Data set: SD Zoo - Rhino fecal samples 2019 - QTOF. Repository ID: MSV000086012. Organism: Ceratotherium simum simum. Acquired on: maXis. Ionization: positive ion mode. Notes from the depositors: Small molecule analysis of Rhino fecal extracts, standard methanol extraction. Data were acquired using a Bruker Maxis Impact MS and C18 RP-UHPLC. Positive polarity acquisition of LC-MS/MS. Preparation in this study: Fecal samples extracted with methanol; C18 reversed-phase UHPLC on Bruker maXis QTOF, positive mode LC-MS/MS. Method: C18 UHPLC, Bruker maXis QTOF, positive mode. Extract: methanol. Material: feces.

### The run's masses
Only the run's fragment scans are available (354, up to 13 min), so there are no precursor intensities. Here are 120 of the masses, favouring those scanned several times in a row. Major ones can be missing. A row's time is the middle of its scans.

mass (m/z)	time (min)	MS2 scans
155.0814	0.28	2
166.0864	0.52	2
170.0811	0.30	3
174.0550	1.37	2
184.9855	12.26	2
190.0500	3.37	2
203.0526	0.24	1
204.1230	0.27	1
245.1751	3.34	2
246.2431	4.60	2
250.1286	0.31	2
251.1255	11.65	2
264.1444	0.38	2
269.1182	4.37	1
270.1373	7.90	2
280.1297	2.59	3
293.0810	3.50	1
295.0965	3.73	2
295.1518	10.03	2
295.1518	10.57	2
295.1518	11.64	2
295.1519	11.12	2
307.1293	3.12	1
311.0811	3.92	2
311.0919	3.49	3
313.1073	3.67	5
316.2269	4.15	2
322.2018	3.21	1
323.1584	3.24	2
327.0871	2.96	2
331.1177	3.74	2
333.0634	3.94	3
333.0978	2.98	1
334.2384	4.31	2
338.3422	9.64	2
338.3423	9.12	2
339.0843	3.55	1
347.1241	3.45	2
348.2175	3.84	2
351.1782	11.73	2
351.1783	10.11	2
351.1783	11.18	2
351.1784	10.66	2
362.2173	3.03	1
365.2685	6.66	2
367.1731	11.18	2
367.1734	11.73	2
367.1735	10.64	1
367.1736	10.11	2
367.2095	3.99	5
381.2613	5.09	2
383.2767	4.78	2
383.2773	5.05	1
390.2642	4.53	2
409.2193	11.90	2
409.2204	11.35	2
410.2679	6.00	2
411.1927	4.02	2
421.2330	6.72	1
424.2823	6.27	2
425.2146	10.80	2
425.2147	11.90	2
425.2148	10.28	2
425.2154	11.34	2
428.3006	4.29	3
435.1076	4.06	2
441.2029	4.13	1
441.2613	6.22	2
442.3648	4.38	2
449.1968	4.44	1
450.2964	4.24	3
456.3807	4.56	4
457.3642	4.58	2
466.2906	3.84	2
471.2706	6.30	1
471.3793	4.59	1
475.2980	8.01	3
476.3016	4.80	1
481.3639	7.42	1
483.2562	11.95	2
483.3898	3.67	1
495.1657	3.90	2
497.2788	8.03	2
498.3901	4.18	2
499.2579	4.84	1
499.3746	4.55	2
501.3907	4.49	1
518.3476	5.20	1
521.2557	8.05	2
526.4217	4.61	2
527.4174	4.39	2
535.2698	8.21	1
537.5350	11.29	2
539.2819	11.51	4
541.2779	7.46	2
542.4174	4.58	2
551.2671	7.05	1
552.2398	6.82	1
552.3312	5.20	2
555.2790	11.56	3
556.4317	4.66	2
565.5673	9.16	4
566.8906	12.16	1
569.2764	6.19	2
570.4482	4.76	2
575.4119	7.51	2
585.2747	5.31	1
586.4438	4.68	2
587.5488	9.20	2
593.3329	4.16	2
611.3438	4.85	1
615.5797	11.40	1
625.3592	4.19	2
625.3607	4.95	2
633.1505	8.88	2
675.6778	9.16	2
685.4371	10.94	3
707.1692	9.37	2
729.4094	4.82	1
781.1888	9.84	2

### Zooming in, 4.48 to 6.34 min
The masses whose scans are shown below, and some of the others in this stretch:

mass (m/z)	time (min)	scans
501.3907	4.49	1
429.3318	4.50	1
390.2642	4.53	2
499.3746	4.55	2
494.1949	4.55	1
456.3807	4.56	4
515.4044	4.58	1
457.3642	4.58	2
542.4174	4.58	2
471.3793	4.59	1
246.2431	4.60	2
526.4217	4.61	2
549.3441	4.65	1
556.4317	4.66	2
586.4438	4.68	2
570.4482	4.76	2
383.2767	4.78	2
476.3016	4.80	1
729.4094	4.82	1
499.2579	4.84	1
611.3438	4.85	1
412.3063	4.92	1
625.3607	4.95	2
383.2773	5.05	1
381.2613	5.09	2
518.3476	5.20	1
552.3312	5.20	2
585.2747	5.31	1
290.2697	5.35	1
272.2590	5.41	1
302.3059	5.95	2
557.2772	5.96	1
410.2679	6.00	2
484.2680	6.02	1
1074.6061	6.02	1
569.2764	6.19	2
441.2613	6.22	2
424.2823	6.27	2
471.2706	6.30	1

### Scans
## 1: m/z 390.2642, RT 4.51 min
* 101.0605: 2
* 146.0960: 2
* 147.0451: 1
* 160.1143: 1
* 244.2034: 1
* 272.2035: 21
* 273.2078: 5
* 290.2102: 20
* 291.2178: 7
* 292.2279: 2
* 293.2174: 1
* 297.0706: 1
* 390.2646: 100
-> Likely formula C23H35NO4 ([M+H]+, ion C23H36NO4+).
Peak formulas, by exact mass:
m/z 101.0605 C5H9O2+
m/z 146.0960 C10H12N+
m/z 290.2102 C18H28NO2+
m/z 291.2178 C18H29NO2+•
m/z 292.2279 C18H30NO2+
m/z 390.2646 C23H36NO4+ (precursor)

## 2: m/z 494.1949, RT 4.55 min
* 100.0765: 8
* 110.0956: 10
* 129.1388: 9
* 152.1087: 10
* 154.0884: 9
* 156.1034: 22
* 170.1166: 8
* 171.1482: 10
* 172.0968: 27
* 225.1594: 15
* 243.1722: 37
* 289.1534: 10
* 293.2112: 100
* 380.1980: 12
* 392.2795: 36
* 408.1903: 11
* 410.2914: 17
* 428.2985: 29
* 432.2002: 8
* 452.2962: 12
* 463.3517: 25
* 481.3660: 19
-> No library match. Formula: undetermined. Low-mass fragments fit 172.0968 C8H14NO3+, 129.1388 C7H17N2+, 110.0956 C7H12N+.

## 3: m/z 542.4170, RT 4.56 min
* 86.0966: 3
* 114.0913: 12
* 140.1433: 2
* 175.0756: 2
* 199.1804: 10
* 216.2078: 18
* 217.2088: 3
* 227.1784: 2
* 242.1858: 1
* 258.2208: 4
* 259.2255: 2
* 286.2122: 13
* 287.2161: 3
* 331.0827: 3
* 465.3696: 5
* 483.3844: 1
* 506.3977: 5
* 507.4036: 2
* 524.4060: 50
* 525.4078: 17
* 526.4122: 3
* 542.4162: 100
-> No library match. Formula: undetermined. Precursor loses H2O to 524.4060. Low-mass fragments fit 114.0913 C6H12NO+, 86.0966 C5H12N+.

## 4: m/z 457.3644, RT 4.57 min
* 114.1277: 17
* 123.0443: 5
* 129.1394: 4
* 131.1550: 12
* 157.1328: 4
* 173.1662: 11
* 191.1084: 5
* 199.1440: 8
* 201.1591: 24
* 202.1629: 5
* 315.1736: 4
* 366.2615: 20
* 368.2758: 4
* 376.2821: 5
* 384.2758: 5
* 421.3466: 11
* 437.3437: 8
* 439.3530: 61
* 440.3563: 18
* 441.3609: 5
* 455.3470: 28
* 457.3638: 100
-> Best ion formula, uncertain: C25H49N2O5+.
Peak formulas, by exact mass:
m/z 114.1277 C7H16N+
m/z 123.0443 C7H7O2+
m/z 129.1394 C7H17N2+
m/z 131.1550 C7H19N2+
m/z 157.1328 C8H17N2O+
m/z 199.1440 C10H19N2O2+
m/z 201.1591 C10H21N2O2+
m/z 384.2758 C21H38NO5+
m/z 439.3530 C25H47N2O4+
m/z 457.3638 C25H49N2O5+ (precursor)

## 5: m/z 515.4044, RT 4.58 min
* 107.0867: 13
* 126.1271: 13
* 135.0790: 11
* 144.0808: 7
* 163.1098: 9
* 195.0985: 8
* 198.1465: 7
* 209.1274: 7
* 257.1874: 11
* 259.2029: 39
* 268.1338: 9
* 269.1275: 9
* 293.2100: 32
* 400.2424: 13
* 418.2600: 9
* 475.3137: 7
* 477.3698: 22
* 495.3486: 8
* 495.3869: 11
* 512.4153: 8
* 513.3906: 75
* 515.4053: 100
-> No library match. Formula: undetermined. Low-mass fragments fit 144.0808 C10H10N+, 126.1271 C8H16N+.

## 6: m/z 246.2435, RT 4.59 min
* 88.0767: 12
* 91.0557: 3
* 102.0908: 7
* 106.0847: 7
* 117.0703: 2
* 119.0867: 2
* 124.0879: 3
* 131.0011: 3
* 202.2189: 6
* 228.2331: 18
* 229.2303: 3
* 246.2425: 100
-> Ion formula C14H32NO2+; adduct and structure open. This scan alone may not settle the call.
Peak formulas, by exact mass:
m/z 88.0767 C4H10NO+
m/z 102.0908 C5H12NO+
m/z 228.2331 C14H30NO+
m/z 246.2425 C14H32NO2+ (precursor)

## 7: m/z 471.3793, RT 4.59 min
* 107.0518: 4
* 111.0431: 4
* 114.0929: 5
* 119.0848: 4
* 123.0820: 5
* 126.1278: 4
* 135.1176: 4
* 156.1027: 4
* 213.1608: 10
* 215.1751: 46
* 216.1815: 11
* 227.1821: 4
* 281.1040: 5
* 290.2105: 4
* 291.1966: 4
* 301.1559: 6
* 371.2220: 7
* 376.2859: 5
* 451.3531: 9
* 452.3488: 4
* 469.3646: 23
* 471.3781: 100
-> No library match. Tentative formulas, best first: C26H51N2O5+ 0.13. Low-mass fragments fit 126.1278 C8H16N+, 119.0848 C9H11+.

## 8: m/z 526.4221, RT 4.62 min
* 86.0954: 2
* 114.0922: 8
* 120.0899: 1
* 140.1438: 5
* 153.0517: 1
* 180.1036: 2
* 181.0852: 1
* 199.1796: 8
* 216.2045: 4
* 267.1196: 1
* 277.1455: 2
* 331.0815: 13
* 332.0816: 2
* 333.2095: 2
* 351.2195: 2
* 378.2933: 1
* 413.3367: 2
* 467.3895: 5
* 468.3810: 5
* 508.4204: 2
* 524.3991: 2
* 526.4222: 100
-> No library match. Formula: undetermined. Low-mass fragments fit 140.1438 C9H18N+.

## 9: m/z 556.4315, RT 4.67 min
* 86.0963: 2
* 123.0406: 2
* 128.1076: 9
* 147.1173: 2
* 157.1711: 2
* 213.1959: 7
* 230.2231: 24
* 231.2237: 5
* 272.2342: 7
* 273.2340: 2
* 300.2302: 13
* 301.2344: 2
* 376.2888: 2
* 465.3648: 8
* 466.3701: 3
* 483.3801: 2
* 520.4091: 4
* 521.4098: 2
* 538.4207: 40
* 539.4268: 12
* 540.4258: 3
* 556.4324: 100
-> Likely formula C30H57N3O6 ([M+H]+, ion C30H58N3O6+).
Peak formulas, by exact mass:
m/z 86.0963 C5H12N+
m/z 123.0406 C2H7N2O4+
m/z 128.1076 C7H14NO+
m/z 147.1173 C11H15+
m/z 213.1959 C12H25N2O+
m/z 230.2231 C12H28N3O+
m/z 272.2342 C14H30N3O2+
m/z 483.3801 C27H51N2O5+
m/z 520.4091 C30H54N3O4+
m/z 538.4207 C30H56N3O5+
m/z 556.4324 C30H58N3O6+ (precursor)

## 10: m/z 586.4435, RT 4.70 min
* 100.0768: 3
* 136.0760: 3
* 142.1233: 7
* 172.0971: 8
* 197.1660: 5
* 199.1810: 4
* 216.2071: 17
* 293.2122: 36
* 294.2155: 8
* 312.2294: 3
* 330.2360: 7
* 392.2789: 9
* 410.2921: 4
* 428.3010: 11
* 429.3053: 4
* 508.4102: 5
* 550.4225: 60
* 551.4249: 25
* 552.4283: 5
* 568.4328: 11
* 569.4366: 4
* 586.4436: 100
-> Best ion formula, uncertain: C31H60N3O7+.
Peak formulas, by exact mass:
m/z 136.0760 C8H10NO+
m/z 142.1233 C8H16NO+
m/z 172.0971 C8H14NO3+
m/z 199.1810 C11H23N2O+
m/z 216.2071 C11H26N3O+
m/z 293.2122 C18H29O3+
m/z 410.2921 C23H40NO5+
m/z 428.3010 C23H42NO6+
m/z 508.4102 C29H54N3O4+
m/z 550.4225 C31H56N3O5+
m/z 568.4328 C31H58N3O6+
m/z 586.4436 C31H60N3O7+ (precursor)

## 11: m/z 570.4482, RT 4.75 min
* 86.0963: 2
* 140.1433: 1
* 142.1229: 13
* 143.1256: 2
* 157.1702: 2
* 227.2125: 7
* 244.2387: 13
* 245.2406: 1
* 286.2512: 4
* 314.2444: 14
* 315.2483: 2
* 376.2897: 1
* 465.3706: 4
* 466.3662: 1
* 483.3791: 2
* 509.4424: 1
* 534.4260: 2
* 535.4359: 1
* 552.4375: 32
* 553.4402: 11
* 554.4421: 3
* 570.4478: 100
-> Best ion formula, uncertain: C31H60N3O6+.
Peak formulas, by exact mass:
m/z 86.0963 C5H12N+
m/z 140.1433 C9H18N+
m/z 142.1229 C8H16NO+
m/z 157.1702 C9H21N2+
m/z 227.2125 C13H27N2O+
m/z 244.2387 C13H30N3O+
m/z 314.2444 C16H32N3O3+
m/z 483.3791 C27H51N2O5+
m/z 534.4260 C31H56N3O4+
m/z 552.4375 C31H58N3O5+
m/z 570.4478 C31H60N3O6+ (precursor)

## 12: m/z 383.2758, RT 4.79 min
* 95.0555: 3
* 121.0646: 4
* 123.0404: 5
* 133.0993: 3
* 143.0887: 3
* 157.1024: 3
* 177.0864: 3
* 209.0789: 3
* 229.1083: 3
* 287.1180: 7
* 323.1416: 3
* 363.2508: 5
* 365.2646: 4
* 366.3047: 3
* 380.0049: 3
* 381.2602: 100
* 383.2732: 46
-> Likely formula C20H40O5 ([M+Na]+, ion C20H40NaO5+).

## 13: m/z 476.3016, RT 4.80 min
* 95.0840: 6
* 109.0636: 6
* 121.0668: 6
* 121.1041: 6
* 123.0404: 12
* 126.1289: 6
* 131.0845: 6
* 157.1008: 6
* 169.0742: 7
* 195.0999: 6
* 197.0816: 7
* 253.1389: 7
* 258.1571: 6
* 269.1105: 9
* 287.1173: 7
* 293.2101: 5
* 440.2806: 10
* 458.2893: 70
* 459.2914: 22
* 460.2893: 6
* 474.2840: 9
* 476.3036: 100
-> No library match. Formula: undetermined. Precursor loses H2O to 458.2893, 2 H2O to 440.2806. Low-mass fragments fit 157.1008 C12H13+.

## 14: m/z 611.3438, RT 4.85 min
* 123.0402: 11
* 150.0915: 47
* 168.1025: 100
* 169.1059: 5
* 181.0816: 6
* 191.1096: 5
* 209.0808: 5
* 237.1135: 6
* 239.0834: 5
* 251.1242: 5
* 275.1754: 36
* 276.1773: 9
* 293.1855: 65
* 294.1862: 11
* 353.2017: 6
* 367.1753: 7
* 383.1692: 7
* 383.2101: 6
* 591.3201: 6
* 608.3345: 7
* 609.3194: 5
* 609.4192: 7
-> Likely formula C33H46N4O7 ([M+H]+, ion C33H47N4O7+).
Peak formulas, by exact mass:
m/z 123.0402 C2H7N2O4+
m/z 150.0915 C9H12NO+
m/z 168.1025 C9H14NO2+
m/z 181.0816 C5H13N2O5+
m/z 209.0808 C11H13O4+
m/z 237.1135 C14H13N4+
m/z 251.1242 C9H19N2O6+
m/z 275.1754 C16H23N2O2+
m/z 293.1855 C16H25N2O3+
m/z 353.2017 C13H29N4O7+

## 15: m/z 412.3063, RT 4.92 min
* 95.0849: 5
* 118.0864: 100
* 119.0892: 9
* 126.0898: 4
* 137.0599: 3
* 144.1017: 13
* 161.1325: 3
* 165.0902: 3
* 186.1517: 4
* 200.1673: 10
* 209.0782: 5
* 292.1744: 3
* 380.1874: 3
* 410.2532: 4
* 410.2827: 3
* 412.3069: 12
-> Likely formula C23H41NO5 ([M+H]+, ion C23H42NO5+). This scan alone may not settle the call.
Peak formulas, by exact mass:
m/z 95.0849 C7H11+
m/z 118.0864 C5H12NO2+
m/z 144.1017 C7H14NO2+
m/z 412.3069 C23H42NO5+ (precursor)

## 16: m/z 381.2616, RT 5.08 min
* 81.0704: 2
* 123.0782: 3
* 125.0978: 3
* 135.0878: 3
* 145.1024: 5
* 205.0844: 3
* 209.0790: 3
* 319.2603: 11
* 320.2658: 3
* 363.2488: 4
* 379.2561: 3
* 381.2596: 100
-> Best ion formula, uncertain: C20H38NaO5+.
Peak formulas, by exact mass:
m/z 81.0704 C6H9+
m/z 123.0782 C6H12NaO+
m/z 209.0790 C9H14NaO4+
m/z 319.2603 C19H36NaO2+
m/z 363.2488 C20H36NaO4+

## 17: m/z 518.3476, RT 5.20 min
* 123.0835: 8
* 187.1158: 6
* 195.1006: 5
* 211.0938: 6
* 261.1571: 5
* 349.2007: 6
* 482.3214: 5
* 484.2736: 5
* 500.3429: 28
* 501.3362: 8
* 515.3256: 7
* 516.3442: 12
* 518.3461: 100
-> Best ion formula, uncertain: C30H48NO6+. This scan alone may not settle the call.

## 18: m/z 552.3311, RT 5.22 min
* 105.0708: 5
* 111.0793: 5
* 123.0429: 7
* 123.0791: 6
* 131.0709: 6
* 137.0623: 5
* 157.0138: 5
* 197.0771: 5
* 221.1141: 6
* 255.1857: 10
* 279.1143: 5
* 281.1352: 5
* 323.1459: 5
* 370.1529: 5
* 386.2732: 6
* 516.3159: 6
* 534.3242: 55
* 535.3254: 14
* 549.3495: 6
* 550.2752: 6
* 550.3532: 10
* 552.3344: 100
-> Best ion formula, uncertain: C33H46NO6+. This scan alone may not settle the call.

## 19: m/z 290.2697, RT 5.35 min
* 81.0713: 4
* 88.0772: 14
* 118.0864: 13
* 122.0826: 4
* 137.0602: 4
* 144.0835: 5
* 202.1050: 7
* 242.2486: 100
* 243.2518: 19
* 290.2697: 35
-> Best ion formula, uncertain: C16H36NO3+. This scan alone may not settle the call.
Peak formulas, by exact mass:
m/z 118.0864 C5H12NO2+
m/z 242.2486 C15H32NO+
m/z 290.2697 C16H36NO3+ (precursor)

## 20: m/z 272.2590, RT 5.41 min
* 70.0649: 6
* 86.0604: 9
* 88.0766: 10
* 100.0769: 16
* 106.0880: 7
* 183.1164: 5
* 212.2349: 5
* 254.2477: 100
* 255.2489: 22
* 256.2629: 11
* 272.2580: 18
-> Likely formula C16H33NO2 ([M+H]+, ion C16H34NO2+). This scan alone may not settle the call.
Peak formulas, by exact mass:
m/z 70.0649 C4H8N+
m/z 86.0604 C4H8NO+
m/z 88.0766 C4H10NO+
m/z 254.2477 C16H32NO+
m/z 272.2580 C16H34NO2+ (precursor)

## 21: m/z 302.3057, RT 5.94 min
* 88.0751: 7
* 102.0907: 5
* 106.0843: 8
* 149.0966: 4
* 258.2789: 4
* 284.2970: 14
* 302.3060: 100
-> Ion formula C18H40NO2+; adduct and structure open.

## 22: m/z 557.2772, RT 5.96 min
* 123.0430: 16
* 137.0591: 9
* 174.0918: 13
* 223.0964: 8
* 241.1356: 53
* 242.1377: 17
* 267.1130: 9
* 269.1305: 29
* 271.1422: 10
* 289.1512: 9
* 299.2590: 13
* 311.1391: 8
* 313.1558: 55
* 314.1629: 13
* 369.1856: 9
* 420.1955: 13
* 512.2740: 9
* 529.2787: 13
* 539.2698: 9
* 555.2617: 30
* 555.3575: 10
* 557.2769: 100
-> Likely formula C32H36N4O5 ([M+H]+, ion C32H37N4O5+). This scan alone may not settle the call.
Peak formulas, by exact mass:
m/z 137.0591 C8H9O2+
m/z 174.0918 C11H12NO+
m/z 223.0964 C12H15O4+
m/z 267.1130 C16H15N2O2+
m/z 271.1422 C13H21NO5+•
m/z 289.1512 C11H21N4O5+
m/z 311.1391 C18H19N2O3+
m/z 313.1558 C18H21N2O3+
m/z 314.1629 C18H22N2O3+•
m/z 369.1856 C26H25O2+
m/z 420.1955 C29H26NO2+
m/z 529.2787 C31H37N4O4+
m/z 557.2769 C32H37N4O5+ (precursor)

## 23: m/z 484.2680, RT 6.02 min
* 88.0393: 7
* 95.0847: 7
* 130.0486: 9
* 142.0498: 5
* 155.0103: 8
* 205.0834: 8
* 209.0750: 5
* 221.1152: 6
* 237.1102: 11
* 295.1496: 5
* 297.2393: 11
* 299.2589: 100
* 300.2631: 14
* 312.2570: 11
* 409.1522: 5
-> Best ion formula, uncertain: C21H43NO9P+. Class: Glycerophospholipids. This scan alone may not settle the call.
Peak formulas, by exact mass:
m/z 88.0393 C3H6NO2+
m/z 95.0847 C7H11+
m/z 142.0498 C6H8NO3+
m/z 155.0103 C3H8O5P+
m/z 299.2589 C18H35O3+

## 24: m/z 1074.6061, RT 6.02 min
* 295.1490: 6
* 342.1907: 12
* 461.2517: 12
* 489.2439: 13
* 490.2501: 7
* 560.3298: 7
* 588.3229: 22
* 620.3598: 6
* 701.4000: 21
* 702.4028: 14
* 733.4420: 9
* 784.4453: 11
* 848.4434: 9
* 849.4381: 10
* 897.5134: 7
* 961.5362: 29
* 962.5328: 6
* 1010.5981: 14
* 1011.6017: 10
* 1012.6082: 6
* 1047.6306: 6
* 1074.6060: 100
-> Likely formula C56H83N9O10S ([M+H]+, ion C56H84N9O10S+).
Structure candidates for C56H83N9O10S [M+H]+, most likely first:
CCC(C)C1N=C(O)C(CC(C)C)N=C(O)C(CC[S+](C)[O-])N=C(O)C(C(C)CC)N=C(O)C(C(C)C)N=C(O)C(Cc2ccccc2)N=C(O)C(Cc2ccccc2)N=C(O)C2CCCN2C(=O)C2CCCN2C1=O 48%
Cyclolinopeptide C, CCC(C)C1NC(=O)C(CC[S+](C)[O-])NC(=O)C(C(C)CC)NC(=O)C(C(C)C)NC(=O)C(Cc2ccccc2)NC(=O)C(Cc2ccccc2)NC(=O)C2CCCN2C(=O)C2CCCN2C(=O)C(C(C)CC)NC1=O 14%
something else 38%

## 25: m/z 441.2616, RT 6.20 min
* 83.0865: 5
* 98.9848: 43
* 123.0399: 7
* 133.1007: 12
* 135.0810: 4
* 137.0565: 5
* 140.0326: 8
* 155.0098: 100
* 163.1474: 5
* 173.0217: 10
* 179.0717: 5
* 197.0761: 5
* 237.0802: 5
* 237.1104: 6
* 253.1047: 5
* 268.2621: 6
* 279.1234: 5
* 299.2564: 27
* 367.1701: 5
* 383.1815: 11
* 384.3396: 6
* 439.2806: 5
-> Best ion formula, uncertain: C20H42O8P+.
Peak formulas, by exact mass:
m/z 98.9848 H4O4P+
m/z 133.1007 C10H13+
m/z 135.0810 C9H11O+
m/z 155.0098 C3H8O5P+
m/z 163.1474 C12H19+
m/z 173.0217 C3H10O6P+
m/z 383.1815 C16H32O8P+

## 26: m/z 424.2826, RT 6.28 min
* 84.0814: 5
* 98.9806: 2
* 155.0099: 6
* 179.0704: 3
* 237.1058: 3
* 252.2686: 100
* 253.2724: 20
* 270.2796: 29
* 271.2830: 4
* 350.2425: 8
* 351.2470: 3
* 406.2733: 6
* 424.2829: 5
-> Likely formula C20H42NO6P ([M+H]+, ion C20H43NO6P+).
Peak formulas, by exact mass:
m/z 84.0814 C5H10N+
m/z 155.0099 C3H8O5P+
m/z 252.2686 C17H34N+
m/z 270.2796 C17H36NO+
m/z 406.2733 C20H41NO5P+
m/z 424.2829 C20H43NO6P+ (precursor)

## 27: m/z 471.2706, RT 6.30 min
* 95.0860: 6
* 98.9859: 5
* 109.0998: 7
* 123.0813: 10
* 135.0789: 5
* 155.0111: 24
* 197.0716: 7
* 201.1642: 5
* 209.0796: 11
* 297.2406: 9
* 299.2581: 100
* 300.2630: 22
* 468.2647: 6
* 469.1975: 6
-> Likely the lipid LPG 15:0 (C21H43O9P, [M+H]+). This scan alone may not settle the call.
Peak formulas, by exact mass:
m/z 95.0860 C7H11+
m/z 123.0813 C8H11O+
m/z 155.0111 C3H8O5P+
m/z 201.1642 C15H21+
m/z 299.2581 C18H35O3+

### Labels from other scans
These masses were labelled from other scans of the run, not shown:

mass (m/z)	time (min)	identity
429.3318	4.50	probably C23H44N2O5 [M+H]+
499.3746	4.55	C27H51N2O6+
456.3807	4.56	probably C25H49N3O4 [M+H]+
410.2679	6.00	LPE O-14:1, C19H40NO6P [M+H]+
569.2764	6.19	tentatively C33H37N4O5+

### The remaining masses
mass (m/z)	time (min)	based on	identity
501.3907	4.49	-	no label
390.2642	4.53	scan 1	probably C23H35NO4 [M+H]+
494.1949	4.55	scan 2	no label
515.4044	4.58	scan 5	no label
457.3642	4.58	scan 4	tentatively C25H49N2O5+
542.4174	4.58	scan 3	no label
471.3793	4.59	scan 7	no label
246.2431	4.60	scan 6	probably C14H32NO2+
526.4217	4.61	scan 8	no label
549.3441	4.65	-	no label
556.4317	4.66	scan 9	probably C30H57N3O6 [M+H]+
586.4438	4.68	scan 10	tentatively C31H60N3O7+
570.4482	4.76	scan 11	tentatively C31H60N3O6+
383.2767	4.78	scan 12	probably C20H40O5 [M+Na]+
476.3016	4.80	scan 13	no label
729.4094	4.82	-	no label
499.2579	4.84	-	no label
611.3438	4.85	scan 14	probably C33H46N4O7 [M+H]+
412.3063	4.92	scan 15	probably C23H41NO5 [M+H]+
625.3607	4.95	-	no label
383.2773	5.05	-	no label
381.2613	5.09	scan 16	tentatively C20H38NaO5+
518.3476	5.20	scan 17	tentatively C30H48NO6+
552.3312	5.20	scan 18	tentatively C33H46NO6+
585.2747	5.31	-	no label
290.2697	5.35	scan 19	tentatively C16H36NO3+
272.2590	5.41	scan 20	probably C16H33NO2 [M+H]+
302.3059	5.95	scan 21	probably C18H40NO2+
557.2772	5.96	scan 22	probably C32H36N4O5 [M+H]+
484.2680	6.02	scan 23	tentatively C21H43NO9P+
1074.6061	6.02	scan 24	probably C56H83N9O10S [M+H]+
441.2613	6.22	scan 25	tentatively C20H42O8P+
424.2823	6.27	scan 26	probably C20H42NO6P [M+H]+
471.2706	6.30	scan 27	likely LPG 15:0, C21H43O9P [M+H]+